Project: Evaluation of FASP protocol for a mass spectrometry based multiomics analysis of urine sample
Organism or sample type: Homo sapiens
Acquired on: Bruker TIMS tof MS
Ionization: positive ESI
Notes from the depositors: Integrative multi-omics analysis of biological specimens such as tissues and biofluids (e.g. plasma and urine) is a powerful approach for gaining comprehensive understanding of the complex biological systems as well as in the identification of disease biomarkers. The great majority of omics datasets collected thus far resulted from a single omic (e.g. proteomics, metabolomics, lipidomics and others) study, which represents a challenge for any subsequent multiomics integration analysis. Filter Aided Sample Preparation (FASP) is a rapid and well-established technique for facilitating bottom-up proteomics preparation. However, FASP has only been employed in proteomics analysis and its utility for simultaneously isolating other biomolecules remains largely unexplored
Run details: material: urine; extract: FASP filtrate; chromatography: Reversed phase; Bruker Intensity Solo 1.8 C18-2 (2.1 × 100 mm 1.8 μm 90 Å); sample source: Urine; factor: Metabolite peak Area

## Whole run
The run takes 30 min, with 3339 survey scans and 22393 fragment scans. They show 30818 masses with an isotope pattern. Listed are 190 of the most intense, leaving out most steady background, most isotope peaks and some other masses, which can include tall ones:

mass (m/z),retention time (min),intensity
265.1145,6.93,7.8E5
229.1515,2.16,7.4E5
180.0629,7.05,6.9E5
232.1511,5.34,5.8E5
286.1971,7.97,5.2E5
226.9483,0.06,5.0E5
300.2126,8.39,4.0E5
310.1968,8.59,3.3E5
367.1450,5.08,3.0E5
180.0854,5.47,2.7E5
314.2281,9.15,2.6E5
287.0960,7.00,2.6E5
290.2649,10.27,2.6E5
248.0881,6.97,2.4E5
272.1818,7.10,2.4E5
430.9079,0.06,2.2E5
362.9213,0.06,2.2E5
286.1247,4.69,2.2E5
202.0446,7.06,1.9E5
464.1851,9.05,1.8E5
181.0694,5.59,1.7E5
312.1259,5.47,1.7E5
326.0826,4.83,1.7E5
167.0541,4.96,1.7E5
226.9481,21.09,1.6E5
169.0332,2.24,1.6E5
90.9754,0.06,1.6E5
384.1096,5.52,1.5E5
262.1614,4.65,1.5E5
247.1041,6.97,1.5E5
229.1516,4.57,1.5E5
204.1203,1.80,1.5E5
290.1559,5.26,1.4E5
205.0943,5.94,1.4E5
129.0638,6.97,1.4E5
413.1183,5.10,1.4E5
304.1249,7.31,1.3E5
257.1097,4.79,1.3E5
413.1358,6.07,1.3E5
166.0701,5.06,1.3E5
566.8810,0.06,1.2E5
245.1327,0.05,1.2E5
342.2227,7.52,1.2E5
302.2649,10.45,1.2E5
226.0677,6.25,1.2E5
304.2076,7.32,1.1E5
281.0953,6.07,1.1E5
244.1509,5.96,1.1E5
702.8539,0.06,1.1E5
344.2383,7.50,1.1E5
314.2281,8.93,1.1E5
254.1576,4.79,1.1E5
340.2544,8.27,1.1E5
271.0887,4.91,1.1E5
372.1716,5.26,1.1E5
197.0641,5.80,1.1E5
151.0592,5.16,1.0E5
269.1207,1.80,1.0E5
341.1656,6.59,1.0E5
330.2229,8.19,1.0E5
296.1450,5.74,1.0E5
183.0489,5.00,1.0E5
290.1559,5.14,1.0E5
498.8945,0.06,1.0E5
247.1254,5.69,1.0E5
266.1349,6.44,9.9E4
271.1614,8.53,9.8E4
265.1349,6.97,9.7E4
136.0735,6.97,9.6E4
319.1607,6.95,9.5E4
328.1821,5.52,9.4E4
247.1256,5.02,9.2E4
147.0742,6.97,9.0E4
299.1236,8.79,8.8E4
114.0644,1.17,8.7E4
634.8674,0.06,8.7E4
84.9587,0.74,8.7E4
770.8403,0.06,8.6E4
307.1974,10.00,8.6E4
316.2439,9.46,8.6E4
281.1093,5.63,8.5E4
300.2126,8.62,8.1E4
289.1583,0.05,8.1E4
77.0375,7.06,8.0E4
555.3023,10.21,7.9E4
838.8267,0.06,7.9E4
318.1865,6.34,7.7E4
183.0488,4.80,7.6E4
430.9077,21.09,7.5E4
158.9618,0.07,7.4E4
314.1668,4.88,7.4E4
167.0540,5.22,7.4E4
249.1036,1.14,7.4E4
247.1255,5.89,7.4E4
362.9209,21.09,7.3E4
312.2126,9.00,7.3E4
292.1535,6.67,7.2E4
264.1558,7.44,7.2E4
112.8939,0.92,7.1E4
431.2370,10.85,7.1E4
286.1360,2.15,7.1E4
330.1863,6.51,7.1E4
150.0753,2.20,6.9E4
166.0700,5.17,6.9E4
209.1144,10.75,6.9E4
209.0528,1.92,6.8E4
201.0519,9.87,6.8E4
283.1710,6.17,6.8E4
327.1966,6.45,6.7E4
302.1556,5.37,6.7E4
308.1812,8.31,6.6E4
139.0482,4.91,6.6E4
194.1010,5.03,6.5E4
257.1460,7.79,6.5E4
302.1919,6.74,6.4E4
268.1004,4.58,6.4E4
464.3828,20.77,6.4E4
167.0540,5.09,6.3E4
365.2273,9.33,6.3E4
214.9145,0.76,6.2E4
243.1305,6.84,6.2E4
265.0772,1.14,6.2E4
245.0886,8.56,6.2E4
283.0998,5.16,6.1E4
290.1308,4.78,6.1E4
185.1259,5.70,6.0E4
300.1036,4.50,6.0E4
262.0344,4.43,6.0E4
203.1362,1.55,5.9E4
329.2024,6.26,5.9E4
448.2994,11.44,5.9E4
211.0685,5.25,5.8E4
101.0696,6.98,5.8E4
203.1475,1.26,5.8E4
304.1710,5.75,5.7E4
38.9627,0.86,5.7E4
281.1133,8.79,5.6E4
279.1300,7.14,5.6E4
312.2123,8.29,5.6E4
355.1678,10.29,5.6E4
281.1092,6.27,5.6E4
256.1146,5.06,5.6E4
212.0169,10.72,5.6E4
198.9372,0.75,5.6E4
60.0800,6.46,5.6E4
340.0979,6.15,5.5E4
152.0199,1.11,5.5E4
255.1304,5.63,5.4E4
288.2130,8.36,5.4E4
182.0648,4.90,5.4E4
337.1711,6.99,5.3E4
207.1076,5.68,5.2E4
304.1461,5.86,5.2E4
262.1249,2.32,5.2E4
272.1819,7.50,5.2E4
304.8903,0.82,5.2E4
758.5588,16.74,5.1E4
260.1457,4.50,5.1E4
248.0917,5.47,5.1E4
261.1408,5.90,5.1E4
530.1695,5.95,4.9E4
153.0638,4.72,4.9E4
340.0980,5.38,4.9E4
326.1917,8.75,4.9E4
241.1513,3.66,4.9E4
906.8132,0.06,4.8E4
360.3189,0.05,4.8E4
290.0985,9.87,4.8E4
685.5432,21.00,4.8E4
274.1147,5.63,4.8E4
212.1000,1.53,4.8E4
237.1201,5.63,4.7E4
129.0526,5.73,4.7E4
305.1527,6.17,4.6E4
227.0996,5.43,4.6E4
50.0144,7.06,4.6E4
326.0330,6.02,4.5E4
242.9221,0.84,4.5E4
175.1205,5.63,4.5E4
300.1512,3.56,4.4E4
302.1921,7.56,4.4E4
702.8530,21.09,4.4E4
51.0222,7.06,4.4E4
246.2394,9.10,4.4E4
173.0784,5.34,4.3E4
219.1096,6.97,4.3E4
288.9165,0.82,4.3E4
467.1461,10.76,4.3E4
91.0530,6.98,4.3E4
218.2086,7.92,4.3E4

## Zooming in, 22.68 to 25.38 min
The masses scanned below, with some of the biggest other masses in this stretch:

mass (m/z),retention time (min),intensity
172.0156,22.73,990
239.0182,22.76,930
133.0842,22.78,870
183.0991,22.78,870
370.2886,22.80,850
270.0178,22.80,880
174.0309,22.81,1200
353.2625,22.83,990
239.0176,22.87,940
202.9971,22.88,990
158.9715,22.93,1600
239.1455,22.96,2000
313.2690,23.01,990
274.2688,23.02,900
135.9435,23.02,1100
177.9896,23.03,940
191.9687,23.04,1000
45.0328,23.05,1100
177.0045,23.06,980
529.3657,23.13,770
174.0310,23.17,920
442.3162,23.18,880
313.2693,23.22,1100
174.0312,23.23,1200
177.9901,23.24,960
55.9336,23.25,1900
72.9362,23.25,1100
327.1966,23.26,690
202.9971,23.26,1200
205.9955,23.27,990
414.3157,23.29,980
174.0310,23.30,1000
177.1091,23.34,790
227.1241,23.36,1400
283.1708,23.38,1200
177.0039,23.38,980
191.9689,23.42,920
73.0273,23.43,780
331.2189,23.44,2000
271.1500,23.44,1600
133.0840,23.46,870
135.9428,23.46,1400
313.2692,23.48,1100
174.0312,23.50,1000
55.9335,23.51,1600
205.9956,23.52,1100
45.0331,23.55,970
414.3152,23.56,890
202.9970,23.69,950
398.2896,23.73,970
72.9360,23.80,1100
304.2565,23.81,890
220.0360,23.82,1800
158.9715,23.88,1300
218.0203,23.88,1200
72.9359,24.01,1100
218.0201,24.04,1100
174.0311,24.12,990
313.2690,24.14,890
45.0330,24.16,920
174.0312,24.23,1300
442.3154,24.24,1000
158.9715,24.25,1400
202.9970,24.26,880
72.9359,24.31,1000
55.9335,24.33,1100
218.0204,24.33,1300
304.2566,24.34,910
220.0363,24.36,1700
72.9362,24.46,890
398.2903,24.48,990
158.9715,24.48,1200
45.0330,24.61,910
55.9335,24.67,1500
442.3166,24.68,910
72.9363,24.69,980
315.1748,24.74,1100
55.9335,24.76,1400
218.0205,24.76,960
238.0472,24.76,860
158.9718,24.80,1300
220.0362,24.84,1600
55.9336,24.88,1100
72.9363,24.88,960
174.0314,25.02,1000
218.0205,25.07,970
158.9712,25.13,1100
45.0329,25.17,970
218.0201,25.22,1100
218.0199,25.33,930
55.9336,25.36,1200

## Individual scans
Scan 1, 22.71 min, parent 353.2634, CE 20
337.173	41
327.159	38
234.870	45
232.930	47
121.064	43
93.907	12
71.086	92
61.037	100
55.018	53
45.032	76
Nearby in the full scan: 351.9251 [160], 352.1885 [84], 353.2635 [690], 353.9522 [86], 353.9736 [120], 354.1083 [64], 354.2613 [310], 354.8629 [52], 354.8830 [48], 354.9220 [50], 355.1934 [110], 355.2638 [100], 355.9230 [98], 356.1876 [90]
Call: Best ion formula, uncertain: C21H37O4+. This ion alone may not settle the call. Much of the strong signal is not assigned to this ion.

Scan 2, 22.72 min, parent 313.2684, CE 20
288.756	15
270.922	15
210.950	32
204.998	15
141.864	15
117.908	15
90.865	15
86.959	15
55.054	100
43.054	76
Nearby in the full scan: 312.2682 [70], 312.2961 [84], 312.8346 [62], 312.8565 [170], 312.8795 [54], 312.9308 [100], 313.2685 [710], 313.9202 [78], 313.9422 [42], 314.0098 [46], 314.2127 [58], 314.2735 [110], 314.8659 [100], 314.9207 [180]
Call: Best ion formula, uncertain: C19H37O3+. This scan alone may not settle the call. Much of the strong signal is not assigned to this ion.

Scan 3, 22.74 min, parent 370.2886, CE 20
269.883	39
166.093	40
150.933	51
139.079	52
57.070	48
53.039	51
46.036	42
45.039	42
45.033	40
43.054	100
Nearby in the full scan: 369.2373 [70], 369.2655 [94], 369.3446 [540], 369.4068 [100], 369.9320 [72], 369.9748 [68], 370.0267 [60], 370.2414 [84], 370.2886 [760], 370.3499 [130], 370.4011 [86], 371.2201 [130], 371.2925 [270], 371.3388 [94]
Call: Best ion formula, uncertain: C21H40NO4+. This scan alone may not settle the call. Much of the strong signal is not assigned to this ion.

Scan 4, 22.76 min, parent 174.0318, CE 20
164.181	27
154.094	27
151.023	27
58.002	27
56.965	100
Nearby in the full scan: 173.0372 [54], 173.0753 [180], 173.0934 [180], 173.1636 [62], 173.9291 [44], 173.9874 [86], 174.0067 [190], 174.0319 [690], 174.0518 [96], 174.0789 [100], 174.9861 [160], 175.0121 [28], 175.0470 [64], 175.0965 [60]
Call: Best ion formula, uncertain: C5H8N3O2S+. Much of the strong signal is not assigned to this ion.

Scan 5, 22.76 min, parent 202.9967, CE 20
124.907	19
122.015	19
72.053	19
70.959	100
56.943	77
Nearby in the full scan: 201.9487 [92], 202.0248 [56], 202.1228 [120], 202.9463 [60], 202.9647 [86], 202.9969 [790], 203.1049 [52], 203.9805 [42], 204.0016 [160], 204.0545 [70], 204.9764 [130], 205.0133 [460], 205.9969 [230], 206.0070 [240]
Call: Reads as inorganic or metal-containing ion.

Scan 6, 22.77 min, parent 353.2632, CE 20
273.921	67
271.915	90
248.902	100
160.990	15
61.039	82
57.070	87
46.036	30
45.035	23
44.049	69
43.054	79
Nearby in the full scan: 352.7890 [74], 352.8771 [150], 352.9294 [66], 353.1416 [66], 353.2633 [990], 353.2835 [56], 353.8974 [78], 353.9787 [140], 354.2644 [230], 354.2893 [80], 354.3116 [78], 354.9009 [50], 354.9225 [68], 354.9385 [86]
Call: Best ion formula, uncertain: C21H37O4+. This ion alone may not settle the call. Much of the strong signal is not assigned to this ion.

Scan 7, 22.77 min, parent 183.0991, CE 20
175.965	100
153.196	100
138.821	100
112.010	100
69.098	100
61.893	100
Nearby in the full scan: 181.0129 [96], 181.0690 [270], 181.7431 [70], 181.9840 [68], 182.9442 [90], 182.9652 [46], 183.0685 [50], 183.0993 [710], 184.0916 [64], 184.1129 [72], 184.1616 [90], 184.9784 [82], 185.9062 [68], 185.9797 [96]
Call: Best ion formula, uncertain: C10H15O3+. This scan alone may not settle the call. Much of the strong signal is not assigned to this ion.

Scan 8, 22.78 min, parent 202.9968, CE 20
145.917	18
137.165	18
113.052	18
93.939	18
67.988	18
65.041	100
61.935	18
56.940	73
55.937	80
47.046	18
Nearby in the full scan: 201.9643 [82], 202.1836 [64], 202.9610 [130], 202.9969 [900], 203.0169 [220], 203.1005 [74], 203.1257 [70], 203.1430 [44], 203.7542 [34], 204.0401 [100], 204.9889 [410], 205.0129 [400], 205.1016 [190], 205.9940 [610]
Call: Neutral losses: C6H10O4 to 56.940.

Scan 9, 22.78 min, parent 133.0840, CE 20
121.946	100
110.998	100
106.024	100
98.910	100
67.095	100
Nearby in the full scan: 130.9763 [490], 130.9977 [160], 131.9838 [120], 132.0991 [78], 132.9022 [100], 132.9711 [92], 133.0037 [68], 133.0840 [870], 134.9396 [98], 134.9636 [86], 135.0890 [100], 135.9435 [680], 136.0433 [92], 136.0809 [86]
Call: Best ion formula, uncertain: C6H13O3+. This scan alone may not settle the call. Much of the strong signal is not assigned to this ion.

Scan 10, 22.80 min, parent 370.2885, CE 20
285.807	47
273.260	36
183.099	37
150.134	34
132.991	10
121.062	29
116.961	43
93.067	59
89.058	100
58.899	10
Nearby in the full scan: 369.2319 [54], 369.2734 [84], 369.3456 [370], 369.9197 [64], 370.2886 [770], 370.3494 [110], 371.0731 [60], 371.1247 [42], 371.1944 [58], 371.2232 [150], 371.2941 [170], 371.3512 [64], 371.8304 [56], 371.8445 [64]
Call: Best ion formula, uncertain: C21H40NO4+. This scan alone may not settle the call. Much of the strong signal is not assigned to this ion.

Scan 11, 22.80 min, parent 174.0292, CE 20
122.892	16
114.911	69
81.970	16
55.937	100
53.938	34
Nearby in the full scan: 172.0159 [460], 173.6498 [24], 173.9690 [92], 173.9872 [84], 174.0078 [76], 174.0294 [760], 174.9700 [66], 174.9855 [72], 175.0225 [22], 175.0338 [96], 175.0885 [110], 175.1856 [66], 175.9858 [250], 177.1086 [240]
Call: Reads as inorganic or metal-containing ion.

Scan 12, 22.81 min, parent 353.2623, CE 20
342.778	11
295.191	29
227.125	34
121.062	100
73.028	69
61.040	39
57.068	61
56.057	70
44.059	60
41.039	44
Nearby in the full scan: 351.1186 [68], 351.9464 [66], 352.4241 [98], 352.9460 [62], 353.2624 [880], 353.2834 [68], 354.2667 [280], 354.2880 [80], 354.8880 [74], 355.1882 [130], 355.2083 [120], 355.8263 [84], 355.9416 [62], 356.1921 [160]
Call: By mass alone: 73.028 C3H5O2+, 57.068 C4H9+, 41.039 C3H5+.

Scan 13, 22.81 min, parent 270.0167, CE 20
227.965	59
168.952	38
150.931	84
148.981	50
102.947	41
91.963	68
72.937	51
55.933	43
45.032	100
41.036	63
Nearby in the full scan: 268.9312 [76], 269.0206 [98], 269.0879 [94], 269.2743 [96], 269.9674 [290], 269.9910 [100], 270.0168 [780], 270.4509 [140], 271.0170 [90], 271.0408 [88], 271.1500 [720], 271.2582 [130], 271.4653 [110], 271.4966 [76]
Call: Reads as inorganic or metal-containing ion. The spectrum may be mixed.

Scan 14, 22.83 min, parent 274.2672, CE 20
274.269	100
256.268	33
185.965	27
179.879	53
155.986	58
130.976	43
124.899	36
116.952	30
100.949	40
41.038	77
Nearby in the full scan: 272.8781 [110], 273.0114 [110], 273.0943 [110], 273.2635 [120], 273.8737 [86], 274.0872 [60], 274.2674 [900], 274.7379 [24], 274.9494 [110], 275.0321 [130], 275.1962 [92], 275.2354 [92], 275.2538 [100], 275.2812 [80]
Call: By mass alone: 41.038 C3H5+.

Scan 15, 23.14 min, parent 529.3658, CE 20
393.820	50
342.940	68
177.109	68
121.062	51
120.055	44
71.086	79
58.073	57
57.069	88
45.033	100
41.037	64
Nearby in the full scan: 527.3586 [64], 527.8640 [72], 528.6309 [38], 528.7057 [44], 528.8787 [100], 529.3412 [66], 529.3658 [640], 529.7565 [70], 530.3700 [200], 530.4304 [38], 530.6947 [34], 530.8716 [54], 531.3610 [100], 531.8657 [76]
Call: By mass alone: 71.086 C5H11+, 57.069 C4H9+, 45.033 C2H5O+, 41.037 C3H5+.

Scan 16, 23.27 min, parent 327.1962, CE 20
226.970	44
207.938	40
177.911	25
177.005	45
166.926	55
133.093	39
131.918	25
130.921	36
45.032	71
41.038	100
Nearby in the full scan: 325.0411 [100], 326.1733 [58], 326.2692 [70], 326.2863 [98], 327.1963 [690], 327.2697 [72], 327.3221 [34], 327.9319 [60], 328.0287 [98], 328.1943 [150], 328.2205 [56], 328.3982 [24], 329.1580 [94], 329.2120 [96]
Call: By mass alone: 45.032 C2H5O+, 41.038 C3H5+.

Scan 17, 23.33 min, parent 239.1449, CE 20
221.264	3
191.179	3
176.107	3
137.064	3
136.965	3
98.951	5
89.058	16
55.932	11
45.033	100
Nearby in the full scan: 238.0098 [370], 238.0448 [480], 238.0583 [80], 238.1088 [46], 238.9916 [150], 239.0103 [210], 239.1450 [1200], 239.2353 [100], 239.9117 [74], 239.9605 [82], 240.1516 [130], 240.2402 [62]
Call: C10H23O6+; most likely C10H22O6 as [M+H]+. No structure assigned. Class: Organooxygen compounds.
Peaks: 45.033: C2H5O+ | 89.058: C4H9O2+

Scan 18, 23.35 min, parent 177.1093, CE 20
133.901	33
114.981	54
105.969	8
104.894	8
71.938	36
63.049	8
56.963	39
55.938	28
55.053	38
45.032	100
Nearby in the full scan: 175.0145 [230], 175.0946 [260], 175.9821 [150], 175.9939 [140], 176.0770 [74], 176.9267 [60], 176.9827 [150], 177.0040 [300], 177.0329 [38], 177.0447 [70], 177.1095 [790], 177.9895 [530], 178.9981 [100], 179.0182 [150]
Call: By mass alone: 55.053 C4H7+, 45.032 C2H5O+.

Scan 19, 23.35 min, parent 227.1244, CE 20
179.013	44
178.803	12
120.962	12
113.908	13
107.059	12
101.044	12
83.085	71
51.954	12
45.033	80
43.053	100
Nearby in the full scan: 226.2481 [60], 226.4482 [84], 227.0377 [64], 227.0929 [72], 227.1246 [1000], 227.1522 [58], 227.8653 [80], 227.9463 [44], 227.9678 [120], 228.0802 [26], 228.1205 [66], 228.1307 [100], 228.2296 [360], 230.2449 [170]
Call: Formula candidates: C12H19O4+ 0.13. By mass alone: 83.085 C6H11+, 45.033 C2H5O+, 43.053 C3H7+.

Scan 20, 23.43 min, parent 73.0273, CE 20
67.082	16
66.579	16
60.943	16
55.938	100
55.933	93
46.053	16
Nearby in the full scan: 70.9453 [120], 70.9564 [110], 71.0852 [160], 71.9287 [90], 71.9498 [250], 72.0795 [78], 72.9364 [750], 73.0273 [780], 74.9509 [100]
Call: Best ion formula, uncertain: C3H5O2+. Possibly formed in the source. Much of the strong signal is not assigned to this ion.

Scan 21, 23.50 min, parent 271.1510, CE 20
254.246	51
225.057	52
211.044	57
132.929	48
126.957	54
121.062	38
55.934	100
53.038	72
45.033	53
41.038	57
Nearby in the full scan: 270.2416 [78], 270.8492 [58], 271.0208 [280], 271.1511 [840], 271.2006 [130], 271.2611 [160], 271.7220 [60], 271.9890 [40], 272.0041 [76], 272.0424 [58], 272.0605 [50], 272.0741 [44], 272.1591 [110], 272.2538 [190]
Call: By mass alone: 45.033 C2H5O+, 41.038 C3H5+.

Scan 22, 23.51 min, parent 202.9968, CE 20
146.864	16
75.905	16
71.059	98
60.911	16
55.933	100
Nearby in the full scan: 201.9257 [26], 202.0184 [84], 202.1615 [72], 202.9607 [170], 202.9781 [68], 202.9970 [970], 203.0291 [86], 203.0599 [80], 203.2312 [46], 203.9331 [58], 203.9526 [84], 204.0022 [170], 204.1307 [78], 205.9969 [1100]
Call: Reads as inorganic or metal-containing ion.

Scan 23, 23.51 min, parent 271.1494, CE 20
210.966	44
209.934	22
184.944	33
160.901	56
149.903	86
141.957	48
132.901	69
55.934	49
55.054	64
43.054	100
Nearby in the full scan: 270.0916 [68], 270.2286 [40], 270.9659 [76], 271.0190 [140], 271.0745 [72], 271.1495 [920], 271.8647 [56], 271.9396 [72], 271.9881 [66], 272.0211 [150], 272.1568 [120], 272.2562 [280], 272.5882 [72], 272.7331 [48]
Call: By mass alone: 55.054 C4H7+, 43.054 C3H7+.

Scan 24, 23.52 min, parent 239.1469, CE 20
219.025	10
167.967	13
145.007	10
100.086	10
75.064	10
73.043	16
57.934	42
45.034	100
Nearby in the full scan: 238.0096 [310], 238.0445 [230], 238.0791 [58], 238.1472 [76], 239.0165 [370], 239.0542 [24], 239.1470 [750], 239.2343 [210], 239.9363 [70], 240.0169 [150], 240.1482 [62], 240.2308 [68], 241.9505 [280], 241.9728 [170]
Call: [M+H]+ of C10H22O6, probably pentaethylene glycol, OCCOCCOCCOCCOCCO. This scan alone may not settle the call.
Peaks: 45.034: C2H5O+
Possible structures for C10H22O6 [M+H]+ (probability): 0.72 pentaethylene glycol, OCCOCCOCCOCCOCCO | 0.28 something else

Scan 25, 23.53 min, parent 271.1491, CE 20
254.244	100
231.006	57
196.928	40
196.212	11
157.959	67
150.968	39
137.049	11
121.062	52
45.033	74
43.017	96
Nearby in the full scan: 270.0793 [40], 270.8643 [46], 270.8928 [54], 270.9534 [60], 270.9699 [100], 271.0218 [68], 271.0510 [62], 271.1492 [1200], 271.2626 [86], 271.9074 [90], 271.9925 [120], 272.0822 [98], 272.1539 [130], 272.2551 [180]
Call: By mass alone: 45.033 C2H5O+, 43.017 C2H3O+.

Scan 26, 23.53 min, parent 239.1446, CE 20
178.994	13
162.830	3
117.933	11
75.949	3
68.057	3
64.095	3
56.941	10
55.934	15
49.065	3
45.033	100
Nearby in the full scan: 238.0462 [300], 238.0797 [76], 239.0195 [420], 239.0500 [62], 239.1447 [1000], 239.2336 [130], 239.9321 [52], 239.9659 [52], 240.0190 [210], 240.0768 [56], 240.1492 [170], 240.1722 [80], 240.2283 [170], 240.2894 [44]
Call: [M+H]+ of C10H22O6, probably pentaethylene glycol, OCCOCCOCCOCCOCCO. This scan alone may not settle the call.
Peaks: 45.033: C2H5O+
Possible structures for C10H22O6 [M+H]+ (probability): 0.72 pentaethylene glycol, OCCOCCOCCOCCOCCO | 0.28 something else

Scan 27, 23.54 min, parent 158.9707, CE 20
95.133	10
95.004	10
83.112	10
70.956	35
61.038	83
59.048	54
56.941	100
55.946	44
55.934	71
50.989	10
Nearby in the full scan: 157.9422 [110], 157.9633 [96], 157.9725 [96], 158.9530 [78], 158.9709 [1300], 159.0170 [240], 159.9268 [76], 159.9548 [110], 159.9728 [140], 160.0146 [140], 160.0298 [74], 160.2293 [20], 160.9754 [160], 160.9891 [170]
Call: Reads as inorganic or metal-containing ion. This scan alone may not settle the call.

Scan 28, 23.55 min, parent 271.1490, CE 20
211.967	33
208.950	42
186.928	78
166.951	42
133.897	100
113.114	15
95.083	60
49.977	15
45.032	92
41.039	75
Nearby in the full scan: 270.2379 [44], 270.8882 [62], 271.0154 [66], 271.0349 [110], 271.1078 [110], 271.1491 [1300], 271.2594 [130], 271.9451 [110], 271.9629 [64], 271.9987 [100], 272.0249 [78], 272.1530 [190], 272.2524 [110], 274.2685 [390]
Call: By mass alone: 45.032 C2H5O+, 41.039 C3H5+.

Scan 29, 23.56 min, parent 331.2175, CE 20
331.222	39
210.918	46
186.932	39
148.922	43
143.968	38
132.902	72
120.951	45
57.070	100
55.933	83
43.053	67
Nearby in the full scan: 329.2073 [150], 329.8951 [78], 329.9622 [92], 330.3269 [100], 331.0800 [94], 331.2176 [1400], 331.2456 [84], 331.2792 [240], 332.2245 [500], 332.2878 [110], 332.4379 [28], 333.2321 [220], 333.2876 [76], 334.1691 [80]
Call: By mass alone: 57.070 C4H9+, 43.053 C3H7+.

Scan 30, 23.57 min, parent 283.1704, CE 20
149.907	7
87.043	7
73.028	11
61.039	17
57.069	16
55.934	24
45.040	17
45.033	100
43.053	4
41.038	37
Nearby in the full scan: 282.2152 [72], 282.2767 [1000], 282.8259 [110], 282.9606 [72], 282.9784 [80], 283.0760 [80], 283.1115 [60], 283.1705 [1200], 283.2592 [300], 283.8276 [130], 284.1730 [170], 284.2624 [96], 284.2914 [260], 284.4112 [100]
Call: C12H27O7+; most likely C12H26O7 as [M+H]+. No structure assigned. This scan alone may not settle the call.
Peaks: 41.038: C3H5+ | 45.033: C2H5O+ | 57.069: C4H9+ | 73.028: C3H5O2+ | 87.043: C4H7O2+
Possible structures for C12H26O7 [M+H]+ (probability): 0.35 Hexaethylene glycol, OCCOCCOCCOCCOCCOCCO | 0.65 something else

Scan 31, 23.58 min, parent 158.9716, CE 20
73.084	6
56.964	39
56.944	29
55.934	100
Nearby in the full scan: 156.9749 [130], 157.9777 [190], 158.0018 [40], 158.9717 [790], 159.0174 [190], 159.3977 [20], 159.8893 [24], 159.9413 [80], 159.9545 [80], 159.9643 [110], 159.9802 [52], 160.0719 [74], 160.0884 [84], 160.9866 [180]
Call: Reads as inorganic or metal-containing ion. This scan alone may not settle the call.

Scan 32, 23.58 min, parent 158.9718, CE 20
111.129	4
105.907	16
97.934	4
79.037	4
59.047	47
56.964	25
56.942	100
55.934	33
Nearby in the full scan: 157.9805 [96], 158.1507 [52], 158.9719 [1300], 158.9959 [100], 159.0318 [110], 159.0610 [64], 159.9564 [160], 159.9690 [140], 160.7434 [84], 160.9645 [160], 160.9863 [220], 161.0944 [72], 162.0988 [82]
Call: Reads as inorganic or metal-containing ion. This scan alone may not settle the call.

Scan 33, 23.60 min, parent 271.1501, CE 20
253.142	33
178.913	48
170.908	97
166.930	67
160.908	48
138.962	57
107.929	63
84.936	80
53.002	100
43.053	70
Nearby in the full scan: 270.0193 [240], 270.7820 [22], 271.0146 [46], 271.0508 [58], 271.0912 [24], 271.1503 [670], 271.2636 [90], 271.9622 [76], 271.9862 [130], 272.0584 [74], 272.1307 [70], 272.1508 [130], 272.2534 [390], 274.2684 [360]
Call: Neutral losses: H2O to 253.142. By mass alone: 43.053 C3H7+.

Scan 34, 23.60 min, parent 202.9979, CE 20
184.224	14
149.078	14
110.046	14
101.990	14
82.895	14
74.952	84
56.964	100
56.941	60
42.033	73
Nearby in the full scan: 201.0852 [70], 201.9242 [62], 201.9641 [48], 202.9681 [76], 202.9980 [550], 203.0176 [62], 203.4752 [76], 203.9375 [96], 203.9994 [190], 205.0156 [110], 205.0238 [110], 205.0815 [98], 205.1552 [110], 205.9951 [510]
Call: Reads as inorganic or metal-containing ion. This scan alone may not settle the call.

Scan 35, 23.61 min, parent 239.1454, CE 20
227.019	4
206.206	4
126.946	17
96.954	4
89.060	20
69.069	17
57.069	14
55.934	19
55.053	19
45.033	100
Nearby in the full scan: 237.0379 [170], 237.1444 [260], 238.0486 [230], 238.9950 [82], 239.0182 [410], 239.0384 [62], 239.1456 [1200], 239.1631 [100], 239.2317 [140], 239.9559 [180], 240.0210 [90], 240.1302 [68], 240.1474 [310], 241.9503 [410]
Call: [M+H]+ of C10H22O6; probably pentaethylene glycol, OCCOCCOCCOCCOCCO or a near isomer. Class: Organooxygen compounds.
Peaks: 45.033: C2H5O+ | 55.053: C4H7+ | 57.069: C4H9+ | 69.069: C5H9+ | 89.060: C4H9O2+
Possible structures for C10H22O6 [M+H]+ (probability): 0.37 pentaethylene glycol, OCCOCCOCCOCCOCCO | 0.63 something else

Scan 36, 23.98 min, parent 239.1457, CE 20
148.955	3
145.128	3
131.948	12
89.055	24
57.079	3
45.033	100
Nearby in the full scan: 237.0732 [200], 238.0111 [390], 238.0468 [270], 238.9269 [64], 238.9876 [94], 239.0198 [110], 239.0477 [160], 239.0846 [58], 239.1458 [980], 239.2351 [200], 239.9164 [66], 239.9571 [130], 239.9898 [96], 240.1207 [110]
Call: C10H23O6+; most likely C10H22O6 as [M+H]+. No structure assigned. This scan alone may not settle the call.
Peaks: 45.033: C2H5O+
Possible structures for C10H22O6 [M+H]+ (probability): 0.46 pentaethylene glycol, OCCOCCOCCOCCOCCO | 0.54 something else

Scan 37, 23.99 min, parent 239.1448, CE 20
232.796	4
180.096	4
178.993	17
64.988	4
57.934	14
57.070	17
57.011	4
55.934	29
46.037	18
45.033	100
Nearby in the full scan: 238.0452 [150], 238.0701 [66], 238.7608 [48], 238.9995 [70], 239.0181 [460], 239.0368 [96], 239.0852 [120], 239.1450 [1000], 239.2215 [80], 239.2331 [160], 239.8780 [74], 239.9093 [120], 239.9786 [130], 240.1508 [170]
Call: C10H23O6+; most likely C10H22O6 as [M+H]+. No structure assigned. This scan alone may not settle the call. The spectrum may be mixed.
Peaks: 45.033: C2H5O+ | 57.070: C4H9+
Possible structures for C10H22O6 [M+H]+ (probability): 0.46 pentaethylene glycol, OCCOCCOCCOCCOCCO | 0.54 something else

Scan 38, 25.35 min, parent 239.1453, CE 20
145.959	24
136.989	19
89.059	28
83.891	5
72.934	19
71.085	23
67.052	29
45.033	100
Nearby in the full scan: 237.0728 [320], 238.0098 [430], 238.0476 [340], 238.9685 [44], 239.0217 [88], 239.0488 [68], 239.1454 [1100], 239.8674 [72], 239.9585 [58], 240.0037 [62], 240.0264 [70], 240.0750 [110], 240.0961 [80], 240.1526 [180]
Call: [M+H]+ of C10H22O6, probably pentaethylene glycol, OCCOCCOCCOCCOCCO. Class: Organooxygen compounds. This scan alone may not settle the call.
Peaks: 45.033: C2H5O+ | 71.085: C5H11+ | 89.059: C4H9O2+ (*CCOCCO)
Possible structures for C10H22O6 [M+H]+ (probability): 0.76 pentaethylene glycol, OCCOCCOCCOCCOCCO | 0.24 something else

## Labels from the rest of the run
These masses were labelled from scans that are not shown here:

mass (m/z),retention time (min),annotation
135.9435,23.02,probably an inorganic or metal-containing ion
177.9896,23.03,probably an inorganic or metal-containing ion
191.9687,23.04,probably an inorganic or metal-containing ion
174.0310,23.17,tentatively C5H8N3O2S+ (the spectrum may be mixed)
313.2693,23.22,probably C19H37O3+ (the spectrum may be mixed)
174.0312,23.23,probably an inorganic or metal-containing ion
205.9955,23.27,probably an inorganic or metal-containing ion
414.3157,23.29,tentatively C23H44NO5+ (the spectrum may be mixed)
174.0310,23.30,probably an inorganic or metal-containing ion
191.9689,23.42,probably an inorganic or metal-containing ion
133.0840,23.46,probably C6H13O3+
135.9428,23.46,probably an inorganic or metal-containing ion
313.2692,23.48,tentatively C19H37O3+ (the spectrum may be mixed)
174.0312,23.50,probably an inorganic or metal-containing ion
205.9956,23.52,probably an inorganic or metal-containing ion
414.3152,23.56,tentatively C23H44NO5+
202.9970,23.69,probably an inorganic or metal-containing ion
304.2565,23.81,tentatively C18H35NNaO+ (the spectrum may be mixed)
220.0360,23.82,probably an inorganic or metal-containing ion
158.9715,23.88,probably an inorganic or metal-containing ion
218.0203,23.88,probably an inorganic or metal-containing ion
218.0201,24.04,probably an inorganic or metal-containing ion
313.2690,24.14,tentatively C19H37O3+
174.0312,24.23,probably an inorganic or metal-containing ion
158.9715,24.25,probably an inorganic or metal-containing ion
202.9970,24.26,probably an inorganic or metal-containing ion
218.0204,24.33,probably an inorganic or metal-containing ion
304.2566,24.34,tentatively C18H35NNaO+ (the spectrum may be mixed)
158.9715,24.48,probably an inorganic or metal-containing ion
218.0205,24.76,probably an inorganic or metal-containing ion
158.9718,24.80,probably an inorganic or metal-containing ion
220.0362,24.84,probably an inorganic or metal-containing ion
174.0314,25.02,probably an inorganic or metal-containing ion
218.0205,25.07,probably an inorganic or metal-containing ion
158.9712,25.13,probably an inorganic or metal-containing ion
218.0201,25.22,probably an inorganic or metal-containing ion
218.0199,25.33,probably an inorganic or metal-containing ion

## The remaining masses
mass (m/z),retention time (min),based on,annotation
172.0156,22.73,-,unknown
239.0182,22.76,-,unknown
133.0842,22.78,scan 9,tentatively C6H13O3+ (the spectrum may be mixed)
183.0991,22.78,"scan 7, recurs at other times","tentatively C10H15O3+ (the spectrum may be mixed) (perhaps background, or a peak's tail)"
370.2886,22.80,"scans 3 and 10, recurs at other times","tentatively C21H40NO4+ (the spectrum may be mixed) (perhaps background, or a peak's tail)"
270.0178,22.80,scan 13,probably an inorganic or metal-containing ion
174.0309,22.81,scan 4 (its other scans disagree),tentatively C5H8N3O2S+ (the spectrum may be mixed)
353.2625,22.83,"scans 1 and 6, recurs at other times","tentatively C21H37O4+ (the spectrum may be mixed) (perhaps background, or a peak's tail)"
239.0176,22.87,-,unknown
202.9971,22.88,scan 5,probably an inorganic or metal-containing ion
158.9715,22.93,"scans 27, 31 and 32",probably an inorganic or metal-containing ion
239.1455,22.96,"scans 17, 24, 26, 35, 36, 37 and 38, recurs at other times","likely pentaethylene glycol, C10H22O6 [M+H]+, usually a lab contaminant (perhaps background, or a peak's tail)"
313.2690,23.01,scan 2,tentatively C19H37O3+ (the spectrum may be mixed)
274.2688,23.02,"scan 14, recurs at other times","unknown (perhaps background, or a peak's tail)"
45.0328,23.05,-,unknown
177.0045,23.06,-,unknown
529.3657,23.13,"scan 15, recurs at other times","unknown (perhaps background, or a peak's tail)"
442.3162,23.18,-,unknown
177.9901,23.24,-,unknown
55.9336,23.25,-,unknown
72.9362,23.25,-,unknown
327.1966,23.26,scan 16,unknown
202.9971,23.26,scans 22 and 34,probably an inorganic or metal-containing ion
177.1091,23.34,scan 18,unknown
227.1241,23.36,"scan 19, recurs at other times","unknown (perhaps background, or a peak's tail)"
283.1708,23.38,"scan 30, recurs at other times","probably C12H26O7 [M+H]+ (perhaps background, or a peak's tail)"
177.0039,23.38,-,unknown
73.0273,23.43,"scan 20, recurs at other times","tentatively C3H5O2+ (the spectrum may be mixed) (perhaps background, or a peak's tail)"
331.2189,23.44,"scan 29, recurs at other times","unknown (perhaps background, or a peak's tail)"
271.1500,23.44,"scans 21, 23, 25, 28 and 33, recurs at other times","unknown (perhaps background, or a peak's tail)"
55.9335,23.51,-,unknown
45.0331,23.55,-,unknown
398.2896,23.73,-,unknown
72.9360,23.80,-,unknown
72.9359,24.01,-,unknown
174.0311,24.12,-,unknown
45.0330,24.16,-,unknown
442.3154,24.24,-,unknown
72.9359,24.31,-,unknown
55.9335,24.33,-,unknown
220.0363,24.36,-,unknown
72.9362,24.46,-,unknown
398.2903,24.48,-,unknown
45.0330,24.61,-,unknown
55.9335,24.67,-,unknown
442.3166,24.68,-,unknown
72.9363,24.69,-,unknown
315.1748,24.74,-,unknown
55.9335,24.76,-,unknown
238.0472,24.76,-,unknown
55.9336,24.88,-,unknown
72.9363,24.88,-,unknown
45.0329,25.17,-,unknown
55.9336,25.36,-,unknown